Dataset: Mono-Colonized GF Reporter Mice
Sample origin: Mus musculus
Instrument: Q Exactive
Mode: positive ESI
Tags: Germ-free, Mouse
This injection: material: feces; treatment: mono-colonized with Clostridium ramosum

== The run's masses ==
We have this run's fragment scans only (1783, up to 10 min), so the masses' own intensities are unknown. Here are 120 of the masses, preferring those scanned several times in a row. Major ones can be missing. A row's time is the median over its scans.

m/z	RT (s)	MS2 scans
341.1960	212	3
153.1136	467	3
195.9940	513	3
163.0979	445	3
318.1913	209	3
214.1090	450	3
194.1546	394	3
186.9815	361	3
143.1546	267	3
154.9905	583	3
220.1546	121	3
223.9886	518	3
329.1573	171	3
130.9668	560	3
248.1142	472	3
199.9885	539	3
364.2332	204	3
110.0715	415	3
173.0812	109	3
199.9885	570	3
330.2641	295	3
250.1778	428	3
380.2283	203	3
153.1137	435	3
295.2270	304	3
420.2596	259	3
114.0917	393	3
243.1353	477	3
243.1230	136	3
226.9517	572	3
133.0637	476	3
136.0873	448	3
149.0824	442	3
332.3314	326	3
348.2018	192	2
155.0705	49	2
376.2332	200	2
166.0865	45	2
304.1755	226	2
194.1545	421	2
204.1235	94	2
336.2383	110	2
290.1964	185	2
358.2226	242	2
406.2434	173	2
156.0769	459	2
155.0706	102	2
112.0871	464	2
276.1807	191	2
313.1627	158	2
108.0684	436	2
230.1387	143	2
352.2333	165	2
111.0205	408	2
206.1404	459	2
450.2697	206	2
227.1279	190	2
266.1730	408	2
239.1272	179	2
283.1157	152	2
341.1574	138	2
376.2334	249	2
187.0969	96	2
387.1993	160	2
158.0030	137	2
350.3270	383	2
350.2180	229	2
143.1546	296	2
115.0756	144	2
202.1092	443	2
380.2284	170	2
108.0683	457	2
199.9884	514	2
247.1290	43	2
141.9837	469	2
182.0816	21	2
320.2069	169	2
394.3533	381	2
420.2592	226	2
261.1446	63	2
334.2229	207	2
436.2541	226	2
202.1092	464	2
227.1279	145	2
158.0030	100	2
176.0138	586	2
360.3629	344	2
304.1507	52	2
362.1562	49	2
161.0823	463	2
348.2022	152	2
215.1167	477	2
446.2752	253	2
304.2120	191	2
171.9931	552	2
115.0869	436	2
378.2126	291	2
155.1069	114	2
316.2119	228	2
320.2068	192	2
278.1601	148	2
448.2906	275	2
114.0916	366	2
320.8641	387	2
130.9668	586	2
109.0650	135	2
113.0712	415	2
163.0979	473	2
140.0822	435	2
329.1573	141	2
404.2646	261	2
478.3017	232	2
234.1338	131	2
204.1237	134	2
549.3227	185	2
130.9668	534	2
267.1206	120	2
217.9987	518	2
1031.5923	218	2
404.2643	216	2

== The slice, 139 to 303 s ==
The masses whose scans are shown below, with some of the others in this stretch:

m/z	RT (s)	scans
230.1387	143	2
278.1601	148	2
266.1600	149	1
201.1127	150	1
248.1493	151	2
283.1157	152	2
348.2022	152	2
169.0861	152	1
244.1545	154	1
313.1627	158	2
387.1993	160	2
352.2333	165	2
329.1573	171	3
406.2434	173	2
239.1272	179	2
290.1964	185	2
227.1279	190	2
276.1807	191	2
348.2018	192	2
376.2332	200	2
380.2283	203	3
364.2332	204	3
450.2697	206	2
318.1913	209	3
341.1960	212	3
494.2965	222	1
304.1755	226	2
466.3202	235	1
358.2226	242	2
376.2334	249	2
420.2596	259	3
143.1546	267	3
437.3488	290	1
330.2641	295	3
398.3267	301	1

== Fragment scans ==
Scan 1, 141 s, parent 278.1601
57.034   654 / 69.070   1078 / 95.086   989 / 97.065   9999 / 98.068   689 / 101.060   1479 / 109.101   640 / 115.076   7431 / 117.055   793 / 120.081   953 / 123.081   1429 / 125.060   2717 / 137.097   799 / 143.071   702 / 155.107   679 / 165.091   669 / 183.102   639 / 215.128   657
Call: The ion is C12H24NO6+. Estimated probability 0.99.
Assigned peaks:
  215.128: C11H19O4+ loss of CH5NO2
  183.102: C10H15O3+
  165.091: C10H13O2+
  155.107: C9H15O2+ loss of C3H9NO4
  143.071: C7H11O3+ loss of C5H13NO3
  137.097: C9H13O+
  125.060: C7H9O2+
  117.055: C5H9O3+ loss of C7H15NO3
  115.076: C6H11O2+ loss of C6H13NO4
  109.101: C8H13+ loss of C4H11NO6
  101.060: C5H9O2+ loss of C7H15NO4
  97.065: C6H9O+ loss of C6H15NO5
  95.086: C7H11+ loss of C5H13NO6
  69.070: C5H9+
  57.034: C3H5O+

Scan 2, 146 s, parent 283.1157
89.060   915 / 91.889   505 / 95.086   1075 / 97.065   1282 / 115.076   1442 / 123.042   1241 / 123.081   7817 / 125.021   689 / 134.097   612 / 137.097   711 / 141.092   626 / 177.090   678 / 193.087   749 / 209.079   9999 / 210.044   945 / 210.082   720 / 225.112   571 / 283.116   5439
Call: Ion C12H20NaO6+, likely [M+Na]+ of C12H20O6; structure open. Estimated probability 0.91.
Assigned peaks:
  283.116: C12H20NaO6+ precursor
  225.112: C12H17O4+
  209.079: C9H14NaO4+ loss of C3H6O2
  193.087: C11H13O3+
  177.090: C11H13O2+
  141.092: C8H13O2+ loss of C4H7NaO4
  137.097: C9H13O+ loss of C3H7NaO5
  125.021: C4H6NaO3+ loss of C8H14O3
  123.042: C5H8NaO2+ loss of C7H12O4
  115.076: C6H11O2+ loss of C6H9NaO4
  97.065: C6H9O+ loss of C6H11NaO5
  95.086: C7H11+ loss of C5H9NaO6
  89.060: C4H9O2+ loss of C8H11NaO4

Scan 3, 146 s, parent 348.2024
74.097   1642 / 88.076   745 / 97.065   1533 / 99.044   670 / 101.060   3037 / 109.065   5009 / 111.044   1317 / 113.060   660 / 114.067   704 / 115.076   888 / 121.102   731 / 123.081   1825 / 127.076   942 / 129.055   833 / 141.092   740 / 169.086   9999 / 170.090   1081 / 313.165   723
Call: Ion C16H30NO7+, likely [M+NH4]+ of C16H26O7; structure open. Estimated probability 0.93.
Assigned peaks:
  313.165: C16H25O6+ loss of H2O + NH3
  169.086: C9H13O3+ loss of C7H17NO4
  141.092: C8H13O2+
  129.055: C6H9O3+
  127.076: C7H11O2+
  115.076: C6H11O2+
  113.060: C6H9O2+
  111.044: C6H7O2+
  109.065: C7H9O+
  101.060: C5H9O2+
  99.044: C5H7O2+
  97.065: C6H9O+

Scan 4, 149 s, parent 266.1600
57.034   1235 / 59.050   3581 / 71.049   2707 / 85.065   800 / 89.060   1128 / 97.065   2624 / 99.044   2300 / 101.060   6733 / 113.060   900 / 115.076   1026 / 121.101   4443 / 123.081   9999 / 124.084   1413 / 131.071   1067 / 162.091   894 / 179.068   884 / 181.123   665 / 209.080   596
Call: Ion C11H24NO6+, likely [M+NH4]+ of C11H20O6; structure open. Estimated probability 0.91.
Assigned peaks:
  162.091: C10H12NO+
  131.071: C6H11O3+ loss of C5H13NO3
  115.076: C6H11O2+ loss of C5H13NO4
  113.060: C6H9O2+
  101.060: C5H9O2+ loss of C6H15NO4
  99.044: C5H7O2+
  97.065: C6H9O+
  89.060: C4H9O2+ loss of C7H15NO4
  85.065: C5H9O+ loss of C6H15NO5
  71.049: C4H7O+ loss of C7H17NO5
  59.050: C3H7O+
  57.034: C3H5O+

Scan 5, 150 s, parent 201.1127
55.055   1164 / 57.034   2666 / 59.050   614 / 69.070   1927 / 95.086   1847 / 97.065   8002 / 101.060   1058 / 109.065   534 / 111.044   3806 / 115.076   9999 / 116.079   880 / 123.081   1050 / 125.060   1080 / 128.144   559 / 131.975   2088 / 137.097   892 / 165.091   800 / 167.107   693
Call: The ion is C10H17O4+. Estimated probability 0.92.
Assigned peaks:
  165.091: C10H13O2+ loss of 2 H2O
  137.097: C9H13O+ loss of CH2O2 + H2O
  125.060: C7H9O2+ loss of C3H8O2
  115.076: C6H11O2+ loss of C4H6O2
  111.044: C6H7O2+ loss of C4H10O2
  109.065: C7H9O+ loss of C3H8O3
  101.060: C5H9O2+ loss of C5H8O2
  97.065: C6H9O+ loss of C4H8O3
  95.086: C7H11+ loss of C3H6O4
  69.070: C5H9+ loss of C5H8O4
  59.050: C3H7O+ loss of C7H10O3
  57.034: C3H5O+ loss of C7H12O3
  55.055: C4H7+ loss of C6H10O4

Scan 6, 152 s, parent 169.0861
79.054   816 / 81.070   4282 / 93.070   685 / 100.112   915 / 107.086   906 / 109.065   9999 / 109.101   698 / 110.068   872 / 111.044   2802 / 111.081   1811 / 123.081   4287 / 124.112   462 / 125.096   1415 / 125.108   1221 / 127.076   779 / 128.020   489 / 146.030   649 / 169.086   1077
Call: The ion is C9H13O3+. Estimated probability 1.00.
Assigned peaks:
  169.086: C9H13O3+ precursor
  127.076: C7H11O2+ loss of C2H2O
  125.096: C8H13O+ loss of CO2
  111.081: C7H11O+ loss of C2H2O2
  111.044: C6H7O2+ loss of C3H6O
  109.065: C7H9O+ loss of C2H4O2
  107.086: C8H11+ loss of CH2O3
  93.070: C7H9+ loss of C2H4O3
  81.070: C6H9+ loss of C3H4O3
  79.054: C6H7+ loss of C3H6O3

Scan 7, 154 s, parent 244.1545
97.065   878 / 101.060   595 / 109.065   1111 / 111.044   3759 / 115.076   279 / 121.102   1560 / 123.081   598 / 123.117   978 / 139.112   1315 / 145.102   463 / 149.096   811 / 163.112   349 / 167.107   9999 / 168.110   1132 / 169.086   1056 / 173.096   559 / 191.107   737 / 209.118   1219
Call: The ion is C12H22NO4+. Estimated probability 1.00.
Assigned peaks:
  209.118: C12H17O3+ loss of H2O + NH3
  191.107: C12H15O2+ loss of 2 H2O + NH3
  173.096: C12H13O+
  169.086: C9H13O3+ loss of C3H9NO
  167.107: C10H15O2+ loss of C2H7NO2
  149.096: C10H13O+
  145.102: C11H13+
  139.112: C9H15O+ loss of C3H7NO3
  123.117: C9H15+ loss of C3H7NO4
  111.044: C6H7O2+ loss of C6H15NO2
  109.065: C7H9O+ loss of C5H13NO3
  101.060: C5H9O2+ loss of C7H13NO2
  97.065: C6H9O+ loss of C6H13NO3

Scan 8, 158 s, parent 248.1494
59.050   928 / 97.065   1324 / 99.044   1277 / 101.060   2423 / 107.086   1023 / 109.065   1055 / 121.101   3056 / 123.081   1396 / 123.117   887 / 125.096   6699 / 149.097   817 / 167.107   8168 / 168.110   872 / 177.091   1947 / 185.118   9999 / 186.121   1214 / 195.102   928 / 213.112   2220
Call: The ion is C11H22NO5+. Estimated probability 1.00.
Assigned peaks:
  213.112: C11H17O4+ loss of H2O + NH3
  195.102: C11H15O3+ loss of 2 H2O + NH3
  185.118: C10H17O3+ loss of CH5NO2
  177.091: C11H13O2+
  167.107: C10H15O2+
  149.097: C10H13O+
  125.096: C8H13O+ loss of C3H9NO4
  123.117: C9H15+ loss of C2H7NO5
  109.065: C7H9O+
  107.086: C8H11+
  101.060: C5H9O2+ loss of C6H13NO3
  99.044: C5H7O2+ loss of C6H15NO3
  97.065: C6H9O+ loss of C5H13NO4
  59.050: C3H7O+ loss of C8H15NO4

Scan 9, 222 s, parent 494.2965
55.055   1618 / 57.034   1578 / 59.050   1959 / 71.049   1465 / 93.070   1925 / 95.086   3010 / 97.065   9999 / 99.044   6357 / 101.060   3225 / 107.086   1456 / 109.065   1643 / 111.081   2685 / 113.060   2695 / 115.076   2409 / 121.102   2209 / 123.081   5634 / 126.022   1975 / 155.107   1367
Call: Ion C23H44NO10+, likely [M+NH4]+ of C23H40O10; structure open. Estimated probability 0.82.
Assigned peaks:
  155.107: C9H15O2+
  115.076: C6H11O2+
  113.060: C6H9O2+
  111.081: C7H11O+
  109.065: C7H9O+
  107.086: C8H11+
  101.060: C5H9O2+
  99.044: C5H7O2+
  97.065: C6H9O+
  95.086: C7H11+
  93.070: C7H9+
  71.049: C4H7O+
  59.050: C3H7O+
  57.034: C3H5O+
  55.055: C4H7+

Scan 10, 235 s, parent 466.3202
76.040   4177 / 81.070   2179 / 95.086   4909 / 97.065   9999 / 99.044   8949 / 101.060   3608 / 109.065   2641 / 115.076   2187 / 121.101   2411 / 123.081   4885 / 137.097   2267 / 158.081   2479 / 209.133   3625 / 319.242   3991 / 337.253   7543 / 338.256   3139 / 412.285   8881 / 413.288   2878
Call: Tentatively glycocholic acid, CC(CCC(=O)NCC(=O)O)C1CCC2C3C(O)CC4CC(O)CCC4(C)C3CC(O)C12C or a related isomer (C26H43NO6, [M+H]+). This scan alone may not settle the call. Estimated probability 0.66.
Assigned peaks:
  412.285: C26H38NO3+ loss of 3 H2O
  337.253: C24H33O+
  319.242: C24H31+
  209.133: C16H17+
  158.081: C7H12NO3+
  137.097: C9H13O+
  115.076: C6H11O2+
  109.065: C7H9O+
  101.060: C5H9O2+
  99.044: C5H7O2+
  97.065: C6H9O+
  95.086: C7H11+
  81.070: C6H9+
  76.040: C2H6NO2+
Structure candidates for C26H43NO6 [M+H]+, most likely first:
  glycocholic acid, CC(CCC(=O)NCC(=O)O)C1CCC2C3C(O)CC4CC(O)CCC4(C)C3CC(O)C12C 0.46
  CC(CCC(=O)NCC(=O)O)C1CCC2C3(O)CCC4CC(O)CCC4(C)C3CC(O)C12C 0.04
  other 0.50

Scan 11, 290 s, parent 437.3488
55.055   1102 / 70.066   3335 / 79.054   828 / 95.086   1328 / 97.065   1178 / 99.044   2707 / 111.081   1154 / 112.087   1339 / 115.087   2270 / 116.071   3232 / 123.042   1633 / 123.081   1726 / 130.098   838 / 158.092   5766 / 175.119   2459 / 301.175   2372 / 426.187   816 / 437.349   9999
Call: Likely the lipid FA 18:2 amide of arginine (C24H44N4O3, [M+H]+). Estimated probability 0.71.
Assigned peaks:
  437.349: C24H45N4O3+ precursor
  175.119: C6H15N4O2+
  158.092: C6H12N3O2+
  130.098: C5H12N3O+
  123.042: C5H5N3O+•
  116.071: C5H10NO2+
  115.087: C5H11N2O+
  112.087: C5H10N3+
  111.081: C7H11O+
  99.044: C5H7O2+
  97.065: C6H9O+
  95.086: C7H11+
  79.054: C6H7+
  70.066: C4H8N+
  55.055: C4H7+

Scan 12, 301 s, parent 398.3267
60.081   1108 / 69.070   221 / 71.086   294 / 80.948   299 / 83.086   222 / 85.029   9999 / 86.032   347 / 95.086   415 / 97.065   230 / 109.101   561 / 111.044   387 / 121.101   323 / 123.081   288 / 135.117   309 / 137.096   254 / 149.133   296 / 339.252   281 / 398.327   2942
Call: Level 3: CAR 16:1 | C23H43NO4 | [M+H]+.
Assigned peaks:
  398.327: C23H44NO4+ precursor
  109.101: C8H13+
  95.086: C7H11+
  85.029: C4H5O2+
  60.081: C3H10N+

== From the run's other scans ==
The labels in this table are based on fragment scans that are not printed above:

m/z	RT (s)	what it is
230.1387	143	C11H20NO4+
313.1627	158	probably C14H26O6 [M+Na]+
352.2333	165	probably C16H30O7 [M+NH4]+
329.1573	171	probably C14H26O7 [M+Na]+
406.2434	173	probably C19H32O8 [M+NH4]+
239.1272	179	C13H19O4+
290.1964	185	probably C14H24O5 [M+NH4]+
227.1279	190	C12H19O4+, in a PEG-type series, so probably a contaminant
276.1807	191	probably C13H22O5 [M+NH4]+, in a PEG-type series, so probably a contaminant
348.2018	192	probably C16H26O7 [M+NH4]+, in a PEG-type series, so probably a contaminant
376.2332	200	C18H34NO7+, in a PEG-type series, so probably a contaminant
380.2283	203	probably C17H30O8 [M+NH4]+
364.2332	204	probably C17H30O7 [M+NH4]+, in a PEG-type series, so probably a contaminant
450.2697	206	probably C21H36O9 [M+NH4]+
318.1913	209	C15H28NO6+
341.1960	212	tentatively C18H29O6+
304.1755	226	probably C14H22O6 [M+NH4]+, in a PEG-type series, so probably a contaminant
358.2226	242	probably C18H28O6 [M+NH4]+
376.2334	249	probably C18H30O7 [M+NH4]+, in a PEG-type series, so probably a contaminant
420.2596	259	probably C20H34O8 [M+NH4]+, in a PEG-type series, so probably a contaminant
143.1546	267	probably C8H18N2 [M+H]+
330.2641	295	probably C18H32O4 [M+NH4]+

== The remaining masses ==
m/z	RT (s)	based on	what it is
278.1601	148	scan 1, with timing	probably [M+NH4]+ of the molecule that gives 283.1157 (C12H20O6)
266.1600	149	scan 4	probably C11H20O6 [M+NH4]+
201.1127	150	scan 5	C10H17O4+
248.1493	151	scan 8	C11H22NO5+, in a PEG-type series, so probably a contaminant
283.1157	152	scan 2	probably C12H20O6 [M+Na]+
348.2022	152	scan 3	probably C16H26O7 [M+NH4]+, in a PEG-type series, so probably a contaminant
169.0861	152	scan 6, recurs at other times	C9H13O3+ (perhaps background, or a peak's tail)
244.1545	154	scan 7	C12H22NO4+, in a PEG-type series, so probably a contaminant
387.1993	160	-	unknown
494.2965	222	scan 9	probably C23H40O10 [M+NH4]+
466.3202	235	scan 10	tentatively glycocholic acid or an isomer, C26H43NO6 [M+H]+
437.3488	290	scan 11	likely FA 18:2 amide of arginine, C24H44N4O3 [M+H]+
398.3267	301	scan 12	CAR 16:1, C23H43NO4 [M+H]+

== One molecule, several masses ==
- At 152 s, 2 masses probably come from one molecule, C12H20O6: 283.1157 [M+Na]+ and 278.1601 [M+NH4]+.